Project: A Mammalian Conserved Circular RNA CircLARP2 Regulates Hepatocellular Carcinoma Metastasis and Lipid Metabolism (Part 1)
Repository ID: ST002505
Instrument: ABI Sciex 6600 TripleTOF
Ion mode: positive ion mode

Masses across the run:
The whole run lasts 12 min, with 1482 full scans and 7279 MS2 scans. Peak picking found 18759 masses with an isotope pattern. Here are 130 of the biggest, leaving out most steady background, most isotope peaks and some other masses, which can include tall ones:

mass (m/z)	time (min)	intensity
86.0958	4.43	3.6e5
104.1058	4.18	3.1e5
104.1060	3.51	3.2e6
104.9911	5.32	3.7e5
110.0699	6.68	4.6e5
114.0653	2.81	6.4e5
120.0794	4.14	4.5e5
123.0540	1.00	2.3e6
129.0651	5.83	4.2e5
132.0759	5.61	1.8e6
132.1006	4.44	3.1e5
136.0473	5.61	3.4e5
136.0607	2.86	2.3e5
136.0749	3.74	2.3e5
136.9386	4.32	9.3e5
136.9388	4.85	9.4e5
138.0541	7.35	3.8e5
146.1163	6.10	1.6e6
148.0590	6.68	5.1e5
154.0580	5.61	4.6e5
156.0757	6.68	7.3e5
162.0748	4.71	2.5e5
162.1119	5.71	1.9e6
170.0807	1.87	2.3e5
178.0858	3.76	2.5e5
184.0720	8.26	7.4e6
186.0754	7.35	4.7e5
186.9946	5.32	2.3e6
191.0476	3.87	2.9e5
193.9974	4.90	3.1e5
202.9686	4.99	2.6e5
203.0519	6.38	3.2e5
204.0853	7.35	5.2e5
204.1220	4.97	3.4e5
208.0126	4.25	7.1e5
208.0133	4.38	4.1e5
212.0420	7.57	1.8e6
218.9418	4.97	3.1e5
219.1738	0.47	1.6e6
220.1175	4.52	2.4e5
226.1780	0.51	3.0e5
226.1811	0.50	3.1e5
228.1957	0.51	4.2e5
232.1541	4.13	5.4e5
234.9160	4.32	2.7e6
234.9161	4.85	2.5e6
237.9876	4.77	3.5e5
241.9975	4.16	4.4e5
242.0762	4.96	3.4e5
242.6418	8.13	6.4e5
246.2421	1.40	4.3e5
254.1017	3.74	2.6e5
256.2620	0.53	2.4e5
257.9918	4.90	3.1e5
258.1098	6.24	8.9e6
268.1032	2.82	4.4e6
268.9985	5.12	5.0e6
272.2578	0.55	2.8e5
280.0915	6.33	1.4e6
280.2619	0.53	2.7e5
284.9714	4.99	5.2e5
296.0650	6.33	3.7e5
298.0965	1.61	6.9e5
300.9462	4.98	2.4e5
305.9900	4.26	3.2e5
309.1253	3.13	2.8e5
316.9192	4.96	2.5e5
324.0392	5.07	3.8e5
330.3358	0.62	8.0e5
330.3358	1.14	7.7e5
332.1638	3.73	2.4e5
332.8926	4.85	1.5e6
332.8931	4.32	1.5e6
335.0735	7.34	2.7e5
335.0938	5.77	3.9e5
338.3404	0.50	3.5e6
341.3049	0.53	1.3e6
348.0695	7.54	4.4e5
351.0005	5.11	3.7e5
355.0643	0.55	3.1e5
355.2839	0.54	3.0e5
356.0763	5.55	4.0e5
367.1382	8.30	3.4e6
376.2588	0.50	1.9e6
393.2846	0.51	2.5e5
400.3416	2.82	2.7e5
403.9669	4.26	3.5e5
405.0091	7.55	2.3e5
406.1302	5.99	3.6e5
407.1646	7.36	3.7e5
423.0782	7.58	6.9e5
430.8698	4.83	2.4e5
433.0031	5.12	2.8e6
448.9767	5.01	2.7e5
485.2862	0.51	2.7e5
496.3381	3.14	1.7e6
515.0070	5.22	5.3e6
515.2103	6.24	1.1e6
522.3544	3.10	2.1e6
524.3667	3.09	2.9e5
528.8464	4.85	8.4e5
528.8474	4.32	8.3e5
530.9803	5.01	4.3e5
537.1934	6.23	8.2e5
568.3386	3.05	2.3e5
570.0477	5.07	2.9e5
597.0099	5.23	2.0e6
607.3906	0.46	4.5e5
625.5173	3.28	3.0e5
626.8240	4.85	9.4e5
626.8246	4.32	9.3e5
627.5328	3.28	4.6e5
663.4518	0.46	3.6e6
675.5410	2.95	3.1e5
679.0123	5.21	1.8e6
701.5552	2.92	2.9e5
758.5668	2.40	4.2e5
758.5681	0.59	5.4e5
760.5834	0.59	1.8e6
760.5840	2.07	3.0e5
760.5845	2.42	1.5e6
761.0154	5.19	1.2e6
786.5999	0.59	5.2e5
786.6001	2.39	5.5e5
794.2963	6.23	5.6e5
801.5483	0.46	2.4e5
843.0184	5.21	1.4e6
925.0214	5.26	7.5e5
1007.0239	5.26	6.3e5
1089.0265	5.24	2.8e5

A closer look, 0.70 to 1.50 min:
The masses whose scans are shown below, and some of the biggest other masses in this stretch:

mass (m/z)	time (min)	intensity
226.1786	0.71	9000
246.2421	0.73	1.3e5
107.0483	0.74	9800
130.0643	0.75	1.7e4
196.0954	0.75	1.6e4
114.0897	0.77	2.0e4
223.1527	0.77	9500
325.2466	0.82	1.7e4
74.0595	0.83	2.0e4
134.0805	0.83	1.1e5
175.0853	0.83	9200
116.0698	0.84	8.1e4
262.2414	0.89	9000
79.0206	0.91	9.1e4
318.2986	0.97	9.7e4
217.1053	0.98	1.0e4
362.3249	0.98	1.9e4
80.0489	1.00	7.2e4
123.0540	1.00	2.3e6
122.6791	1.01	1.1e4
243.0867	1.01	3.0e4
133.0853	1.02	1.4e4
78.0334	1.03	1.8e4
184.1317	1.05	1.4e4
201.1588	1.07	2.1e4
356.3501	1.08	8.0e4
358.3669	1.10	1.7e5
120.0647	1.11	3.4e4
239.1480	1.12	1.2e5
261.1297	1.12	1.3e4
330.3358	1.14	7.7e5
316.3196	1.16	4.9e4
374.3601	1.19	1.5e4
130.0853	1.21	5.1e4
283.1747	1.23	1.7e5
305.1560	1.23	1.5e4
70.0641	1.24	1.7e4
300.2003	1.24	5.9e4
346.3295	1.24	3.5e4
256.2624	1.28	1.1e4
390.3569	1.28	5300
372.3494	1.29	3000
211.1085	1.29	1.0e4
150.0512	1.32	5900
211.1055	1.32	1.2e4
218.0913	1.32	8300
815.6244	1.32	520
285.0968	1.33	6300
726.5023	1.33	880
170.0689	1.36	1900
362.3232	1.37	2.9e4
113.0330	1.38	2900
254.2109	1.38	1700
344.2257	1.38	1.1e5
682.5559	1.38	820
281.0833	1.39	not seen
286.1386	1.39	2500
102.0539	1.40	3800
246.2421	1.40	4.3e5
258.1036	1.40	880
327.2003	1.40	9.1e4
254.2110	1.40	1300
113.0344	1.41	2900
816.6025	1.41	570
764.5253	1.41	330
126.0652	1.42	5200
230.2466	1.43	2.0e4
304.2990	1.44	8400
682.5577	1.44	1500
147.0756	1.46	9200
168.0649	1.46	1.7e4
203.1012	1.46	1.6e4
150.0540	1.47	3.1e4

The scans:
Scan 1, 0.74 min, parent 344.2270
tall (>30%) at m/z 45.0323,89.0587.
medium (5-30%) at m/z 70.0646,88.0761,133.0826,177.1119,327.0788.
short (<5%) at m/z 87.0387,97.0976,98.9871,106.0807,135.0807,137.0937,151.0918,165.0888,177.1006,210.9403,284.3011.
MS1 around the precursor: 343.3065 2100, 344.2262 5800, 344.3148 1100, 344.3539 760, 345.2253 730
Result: [M+NH4]+ of C14H30O8: heptaethylene glycol, OCCOCCOCCOCCOCCOCCOCCO. (p = 0.91). Likely class: Organooxygen compounds.
Chance of each structure for C14H30O8 [M+NH4]+: heptaethylene glycol, OCCOCCOCCOCCOCCOCCOCCO: 91%; other: 9%

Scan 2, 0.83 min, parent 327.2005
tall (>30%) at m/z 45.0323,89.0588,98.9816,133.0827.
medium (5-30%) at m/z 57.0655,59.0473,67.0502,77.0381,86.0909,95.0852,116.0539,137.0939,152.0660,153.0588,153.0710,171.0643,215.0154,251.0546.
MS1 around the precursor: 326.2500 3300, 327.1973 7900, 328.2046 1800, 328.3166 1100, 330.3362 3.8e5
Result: Comes out with scan 1, and the two masses fit one molecule, C14H30O8, as [M+NH4]+ there and [M+H]+ here. Tentatively heptaethylene glycol, OCCOCCOCCOCCOCCOCCOCCO or a related isomer (C14H30O8, [M+H]+).

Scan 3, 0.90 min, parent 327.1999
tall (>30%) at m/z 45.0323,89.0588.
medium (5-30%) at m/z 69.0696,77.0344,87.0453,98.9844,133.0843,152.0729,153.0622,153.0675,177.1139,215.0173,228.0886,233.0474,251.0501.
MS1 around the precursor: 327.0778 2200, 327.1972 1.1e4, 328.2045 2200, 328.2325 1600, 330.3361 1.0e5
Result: Appears at about the same time as scan 1, and together they fit one molecule, C14H30O8, as [M+NH4]+ there and [M+H]+ here. Tentatively heptaethylene glycol, OCCOCCOCCOCCOCCOCCOCCO (C14H30O8, [M+H]+). Another ion of the same compound would help confirm this. (p = 0.55)

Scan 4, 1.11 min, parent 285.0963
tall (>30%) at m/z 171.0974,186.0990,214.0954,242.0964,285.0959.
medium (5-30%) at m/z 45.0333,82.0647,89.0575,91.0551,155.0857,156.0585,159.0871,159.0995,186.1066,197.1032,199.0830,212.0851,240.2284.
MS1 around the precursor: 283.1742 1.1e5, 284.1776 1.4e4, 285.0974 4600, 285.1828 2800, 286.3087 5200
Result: Fragments with one fitting formula: 155.0857 C12H11+, 91.0551 C7H7+, 45.0333 C2H5O+. Formula: undetermined. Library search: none.

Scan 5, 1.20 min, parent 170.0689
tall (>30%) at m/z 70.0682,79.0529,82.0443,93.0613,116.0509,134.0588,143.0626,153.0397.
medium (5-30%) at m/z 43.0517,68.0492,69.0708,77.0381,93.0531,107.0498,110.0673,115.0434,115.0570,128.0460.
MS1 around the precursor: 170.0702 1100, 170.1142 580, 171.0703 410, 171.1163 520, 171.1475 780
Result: Fragments with one fitting formula: 93.0531 C3H9O3+. Formula: undetermined. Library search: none.

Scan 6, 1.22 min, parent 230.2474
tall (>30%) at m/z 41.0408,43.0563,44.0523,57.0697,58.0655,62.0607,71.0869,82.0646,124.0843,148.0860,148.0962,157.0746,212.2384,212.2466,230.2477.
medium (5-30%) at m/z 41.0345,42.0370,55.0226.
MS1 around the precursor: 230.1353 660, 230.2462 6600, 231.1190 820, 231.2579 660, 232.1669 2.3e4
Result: Precursor loses H2O to 212.2384. Ion formula C14H32NO+; adduct and structure open. Much of the strong signal is not assigned to this ion.

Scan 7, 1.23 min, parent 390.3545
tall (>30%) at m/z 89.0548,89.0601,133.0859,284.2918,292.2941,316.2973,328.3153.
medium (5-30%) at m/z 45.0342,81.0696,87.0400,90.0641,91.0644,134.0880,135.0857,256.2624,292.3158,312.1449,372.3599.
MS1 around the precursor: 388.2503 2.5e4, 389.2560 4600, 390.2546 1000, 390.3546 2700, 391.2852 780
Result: Fragments with one fitting formula: 89.0601 C4H9O2+, 45.0342 C2H5O+. Possible markers: 89.0601 (polyethylene glycol unit). Formula: undetermined. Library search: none.

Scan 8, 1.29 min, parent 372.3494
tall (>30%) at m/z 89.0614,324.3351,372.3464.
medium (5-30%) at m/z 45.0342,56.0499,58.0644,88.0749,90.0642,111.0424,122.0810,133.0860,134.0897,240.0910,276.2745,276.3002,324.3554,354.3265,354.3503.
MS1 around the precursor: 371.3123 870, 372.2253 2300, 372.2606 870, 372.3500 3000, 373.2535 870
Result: Fragments with one fitting formula: 122.0810 C4H12NO3+, 88.0749 C4H10NO+, 58.0644 C3H8N+, 56.0499 C3H6N+, 45.0342 C2H5O+. Formula: undetermined. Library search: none. The spectrum may be mixed.

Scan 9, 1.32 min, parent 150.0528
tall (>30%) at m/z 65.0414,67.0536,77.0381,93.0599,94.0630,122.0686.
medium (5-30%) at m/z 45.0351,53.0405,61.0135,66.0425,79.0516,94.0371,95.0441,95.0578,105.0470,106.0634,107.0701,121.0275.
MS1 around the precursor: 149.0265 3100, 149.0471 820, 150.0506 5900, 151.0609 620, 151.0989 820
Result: Precursor loses CO2 to 106.0634. Formula: undetermined. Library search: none.

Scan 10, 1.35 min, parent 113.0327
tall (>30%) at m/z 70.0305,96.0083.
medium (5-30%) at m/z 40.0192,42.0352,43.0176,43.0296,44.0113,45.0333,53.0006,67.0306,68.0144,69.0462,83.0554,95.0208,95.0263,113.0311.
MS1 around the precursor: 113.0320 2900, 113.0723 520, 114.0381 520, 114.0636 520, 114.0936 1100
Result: Fragments with one fitting formula: 45.0333 C2H5O+, 43.0176 C2H3O+, 42.0352 C2H4N+. Formula: undetermined. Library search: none.

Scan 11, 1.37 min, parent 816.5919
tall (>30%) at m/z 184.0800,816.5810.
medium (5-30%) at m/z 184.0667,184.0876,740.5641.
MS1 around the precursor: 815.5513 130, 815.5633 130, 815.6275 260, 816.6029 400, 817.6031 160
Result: Ion formula probably C46H84NNaO7P+. Another ion of the same compound would help confirm this.

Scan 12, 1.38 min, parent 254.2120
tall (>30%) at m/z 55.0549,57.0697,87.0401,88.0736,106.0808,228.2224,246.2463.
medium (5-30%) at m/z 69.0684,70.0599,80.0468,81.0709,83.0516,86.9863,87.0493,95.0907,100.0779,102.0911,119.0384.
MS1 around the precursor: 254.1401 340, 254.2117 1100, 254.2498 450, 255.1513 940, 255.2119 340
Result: Fragments with one fitting formula: 81.0709 C6H9+, 69.0684 C5H9+, 57.0697 C4H9+, 55.0549 C4H7+. Formula: undetermined. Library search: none. The spectrum may be mixed.

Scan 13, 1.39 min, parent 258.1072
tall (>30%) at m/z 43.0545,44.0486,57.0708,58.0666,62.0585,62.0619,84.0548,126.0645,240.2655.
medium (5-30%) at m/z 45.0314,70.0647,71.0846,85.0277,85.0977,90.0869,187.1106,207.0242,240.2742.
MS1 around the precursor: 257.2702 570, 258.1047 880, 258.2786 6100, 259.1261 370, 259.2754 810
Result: Precursor loses C5H8O4 to 126.0645. Fragments with one fitting formula: 70.0647 C4H8N+, 62.0585 C2H8NO+, 57.0708 C4H9+, 44.0486 C2H6N+, 43.0545 C3H7+. Possible markers: 70.0647 (proline immonium). Formula: undetermined. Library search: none. The spectrum may be mixed.

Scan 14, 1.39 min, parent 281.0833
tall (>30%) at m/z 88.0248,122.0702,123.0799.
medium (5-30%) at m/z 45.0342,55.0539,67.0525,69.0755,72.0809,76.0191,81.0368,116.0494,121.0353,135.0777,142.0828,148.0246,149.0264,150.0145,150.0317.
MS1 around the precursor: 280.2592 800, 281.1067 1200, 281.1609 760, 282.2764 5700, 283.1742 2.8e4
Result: Fragments with one fitting formula: 116.0494 C8H6N+, 72.0809 C4H10N+, 55.0539 C4H7+, 45.0342 C2H5O+. Formula: undetermined. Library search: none.

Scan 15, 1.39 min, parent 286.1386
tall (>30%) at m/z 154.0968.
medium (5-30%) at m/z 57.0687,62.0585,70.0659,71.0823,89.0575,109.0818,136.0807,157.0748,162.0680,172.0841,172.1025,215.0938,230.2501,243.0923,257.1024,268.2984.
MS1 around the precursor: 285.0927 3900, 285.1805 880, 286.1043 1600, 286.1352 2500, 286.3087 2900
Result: Precursor loses C5H8O4 to 154.0968. Ion formula probably C12H20N3O5+. This spectrum alone may not be enough to confirm it. (p = 0.73)

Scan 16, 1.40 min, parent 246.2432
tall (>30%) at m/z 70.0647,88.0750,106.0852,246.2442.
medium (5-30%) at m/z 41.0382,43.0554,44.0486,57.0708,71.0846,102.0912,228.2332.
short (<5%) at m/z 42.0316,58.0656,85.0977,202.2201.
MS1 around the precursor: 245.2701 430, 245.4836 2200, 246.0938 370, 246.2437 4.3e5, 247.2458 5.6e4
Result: Ion formula C14H32NO2+; adduct and structure open. (p = 1.00)

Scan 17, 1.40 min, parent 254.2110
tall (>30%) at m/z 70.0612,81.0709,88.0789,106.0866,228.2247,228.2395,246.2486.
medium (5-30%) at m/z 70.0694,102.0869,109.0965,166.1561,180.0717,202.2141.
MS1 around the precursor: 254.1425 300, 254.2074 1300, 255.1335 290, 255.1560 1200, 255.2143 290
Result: Fragments with one fitting formula: 106.0866 C4H12NO2+, 81.0709 C6H9+. Formula: undetermined. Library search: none.

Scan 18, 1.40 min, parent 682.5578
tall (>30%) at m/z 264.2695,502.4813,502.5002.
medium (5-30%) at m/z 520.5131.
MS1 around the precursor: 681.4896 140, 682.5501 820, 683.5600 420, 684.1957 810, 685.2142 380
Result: Ion formula C40H76NO7+; adduct and structure open. (p = 0.92)

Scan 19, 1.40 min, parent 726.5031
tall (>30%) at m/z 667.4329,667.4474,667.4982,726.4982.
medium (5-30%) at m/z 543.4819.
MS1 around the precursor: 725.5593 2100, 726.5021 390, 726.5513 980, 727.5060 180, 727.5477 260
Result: Precursor loses C3H9N to 667.4329. Ion formula C38H74NNaO8P+; adduct and structure open. Another ion of the same compound would help confirm this. The spectrum may be mixed.

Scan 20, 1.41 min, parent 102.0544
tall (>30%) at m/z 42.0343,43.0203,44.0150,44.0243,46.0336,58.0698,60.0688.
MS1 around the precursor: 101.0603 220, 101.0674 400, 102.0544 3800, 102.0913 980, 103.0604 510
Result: Precursor loses C2H4O2 to 42.0343. Ion formula probably C4H8NO2+. A better scan would help confirm this. Much of the strong signal is not assigned to this ion.

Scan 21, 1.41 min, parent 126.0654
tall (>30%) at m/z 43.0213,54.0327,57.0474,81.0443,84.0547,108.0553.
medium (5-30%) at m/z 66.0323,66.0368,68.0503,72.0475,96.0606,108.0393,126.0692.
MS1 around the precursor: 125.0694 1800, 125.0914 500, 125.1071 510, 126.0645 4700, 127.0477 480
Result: C5H8N3O+; most likely C5H7N3O as [M+H]+. No structure assigned. (p = 0.90).
Chance of each structure for C5H7N3O [M+H]+: 5-methylcytosine, Cc1cnc(=O)[nH]c1N: 33%; other: 67%

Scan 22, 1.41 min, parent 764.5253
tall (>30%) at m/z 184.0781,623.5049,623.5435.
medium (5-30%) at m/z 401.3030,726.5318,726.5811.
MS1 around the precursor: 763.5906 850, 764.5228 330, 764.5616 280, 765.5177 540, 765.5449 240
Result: Precursor loses C2H8NO4P to 623.5049. Ion formula probably C43H75NO8P+. (p = 0.72) The spectrum may be mixed.

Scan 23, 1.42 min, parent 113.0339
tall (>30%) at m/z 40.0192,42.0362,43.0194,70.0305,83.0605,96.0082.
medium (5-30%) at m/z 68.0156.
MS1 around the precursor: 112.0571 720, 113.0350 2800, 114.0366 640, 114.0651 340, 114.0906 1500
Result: Precursor loses NH3 to 96.0082. Fragments with one fitting formula: 96.0082 C4H2NO2+, 40.0192 C2H2N+. Formula: undetermined. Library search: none.

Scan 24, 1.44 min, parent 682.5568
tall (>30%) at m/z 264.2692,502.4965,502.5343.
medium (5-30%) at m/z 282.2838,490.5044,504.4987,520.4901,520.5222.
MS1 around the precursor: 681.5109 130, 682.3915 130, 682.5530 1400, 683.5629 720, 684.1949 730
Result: Precursor loses C6H12O6 to 502.4965. Probably HexCer 34:1;O2, C40H77NO8, as [M+H-H2O]+. (p = 0.72)

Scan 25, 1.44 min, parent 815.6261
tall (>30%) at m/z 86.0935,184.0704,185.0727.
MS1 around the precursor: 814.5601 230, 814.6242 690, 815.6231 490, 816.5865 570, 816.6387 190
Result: Ion formula probably C45H88N2O8P+.

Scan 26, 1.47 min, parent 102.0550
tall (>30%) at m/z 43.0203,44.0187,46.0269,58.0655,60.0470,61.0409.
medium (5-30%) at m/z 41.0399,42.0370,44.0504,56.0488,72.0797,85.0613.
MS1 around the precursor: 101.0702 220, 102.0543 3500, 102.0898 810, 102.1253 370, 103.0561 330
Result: Precursor loses CO2 to 58.0655, CH2O2 to 56.0488. Ion formula probably C4H8NO2+. Much of the strong signal is not assigned to this ion.

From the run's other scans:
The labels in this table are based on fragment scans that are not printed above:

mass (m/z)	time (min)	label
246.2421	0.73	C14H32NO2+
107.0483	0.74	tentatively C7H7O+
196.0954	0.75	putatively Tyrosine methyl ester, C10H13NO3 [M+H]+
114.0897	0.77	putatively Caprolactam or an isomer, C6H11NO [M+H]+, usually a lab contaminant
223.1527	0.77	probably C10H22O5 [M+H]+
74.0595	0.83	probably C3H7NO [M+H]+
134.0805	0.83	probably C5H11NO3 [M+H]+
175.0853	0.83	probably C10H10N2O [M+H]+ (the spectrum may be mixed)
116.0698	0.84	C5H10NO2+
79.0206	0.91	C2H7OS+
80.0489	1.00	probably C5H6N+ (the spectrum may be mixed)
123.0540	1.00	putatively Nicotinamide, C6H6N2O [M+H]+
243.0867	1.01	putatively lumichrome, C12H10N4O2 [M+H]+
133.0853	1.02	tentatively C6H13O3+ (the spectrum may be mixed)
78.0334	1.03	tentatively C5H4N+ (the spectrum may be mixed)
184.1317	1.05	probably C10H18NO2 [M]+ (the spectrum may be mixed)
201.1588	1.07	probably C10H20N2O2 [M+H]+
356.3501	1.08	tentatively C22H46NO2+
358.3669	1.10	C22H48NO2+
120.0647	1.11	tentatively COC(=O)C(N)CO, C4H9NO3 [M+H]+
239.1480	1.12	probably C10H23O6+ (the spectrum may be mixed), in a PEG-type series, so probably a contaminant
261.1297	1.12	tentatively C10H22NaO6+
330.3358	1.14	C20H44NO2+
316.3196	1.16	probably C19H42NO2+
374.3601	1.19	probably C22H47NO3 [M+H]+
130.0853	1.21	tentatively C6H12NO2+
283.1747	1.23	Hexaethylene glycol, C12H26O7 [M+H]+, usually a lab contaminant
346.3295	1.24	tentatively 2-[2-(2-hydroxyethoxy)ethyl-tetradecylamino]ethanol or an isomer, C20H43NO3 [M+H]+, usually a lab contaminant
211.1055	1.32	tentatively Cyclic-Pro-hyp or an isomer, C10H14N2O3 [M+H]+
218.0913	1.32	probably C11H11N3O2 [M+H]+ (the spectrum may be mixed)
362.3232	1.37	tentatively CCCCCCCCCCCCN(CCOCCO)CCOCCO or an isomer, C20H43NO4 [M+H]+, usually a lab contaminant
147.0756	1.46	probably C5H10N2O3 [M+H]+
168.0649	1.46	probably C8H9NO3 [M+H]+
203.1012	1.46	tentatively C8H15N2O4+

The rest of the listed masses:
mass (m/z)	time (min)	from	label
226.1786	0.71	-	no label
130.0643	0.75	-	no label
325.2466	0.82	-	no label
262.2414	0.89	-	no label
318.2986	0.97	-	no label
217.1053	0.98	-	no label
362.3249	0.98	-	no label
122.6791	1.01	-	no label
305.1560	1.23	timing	probably [M+Na]+ of the molecule that gives 283.1747 (Hexaethylene glycol), usually a lab contaminant
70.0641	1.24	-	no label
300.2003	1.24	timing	probably [M+NH4]+ of the molecule that gives 283.1747 (Hexaethylene glycol), usually a lab contaminant
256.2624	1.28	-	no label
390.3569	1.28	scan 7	no label
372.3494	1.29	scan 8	no label
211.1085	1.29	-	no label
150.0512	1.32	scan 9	no label
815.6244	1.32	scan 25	tentatively C45H88N2O8P+
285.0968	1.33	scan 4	no label
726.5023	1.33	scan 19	probably C38H74NNaO8P+ (the spectrum may be mixed)
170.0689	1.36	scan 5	no label
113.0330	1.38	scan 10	no label
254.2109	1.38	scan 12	no label
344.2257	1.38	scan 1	heptaethylene glycol, C14H30O8 [M+NH4]+, usually a lab contaminant
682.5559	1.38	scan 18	C40H76NO7+
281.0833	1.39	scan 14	no label
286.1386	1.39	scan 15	tentatively C12H20N3O5+
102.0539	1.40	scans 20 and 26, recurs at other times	tentatively C4H8NO2+ (the spectrum may be mixed) (perhaps background, or a peak's tail)
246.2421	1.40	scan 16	C14H32NO2+
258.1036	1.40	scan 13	no label
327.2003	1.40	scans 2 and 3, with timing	probably [M+H]+ of the molecule that gives 344.2257 (heptaethylene glycol), usually a lab contaminant
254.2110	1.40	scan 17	no label
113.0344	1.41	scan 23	no label
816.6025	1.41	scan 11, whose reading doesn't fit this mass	no label
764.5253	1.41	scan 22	tentatively C43H75NO8P+ (the spectrum may be mixed)
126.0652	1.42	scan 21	probably C5H7N3O [M+H]+
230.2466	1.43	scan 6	probably C14H32NO+ (the spectrum may be mixed)
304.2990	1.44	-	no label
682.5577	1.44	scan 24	likely HexCer 34:1;O2, C40H77NO8 [M+H-H2O]+
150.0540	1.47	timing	probably [M+H-H2O]+ of the molecule that gives 168.0649 (C8H9NO3)

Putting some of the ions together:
- At 1.23 min, 3 masses probably come from one molecule, Hexaethylene glycol (C12H26O7), usually a lab contaminant: 283.1747 [M+H]+, 305.1560 [M+Na]+ and 300.2003 [M+NH4]+.
- At 1.38 min, 2 masses probably come from one molecule, heptaethylene glycol (C14H30O8), usually a lab contaminant: 344.2257 [M+NH4]+ and 327.2003 [M+H]+.
- At 1.46 min, 2 masses probably come from one molecule, C8H9NO3: 168.0649 [M+H]+ and 150.0540 [M+H-H2O]+.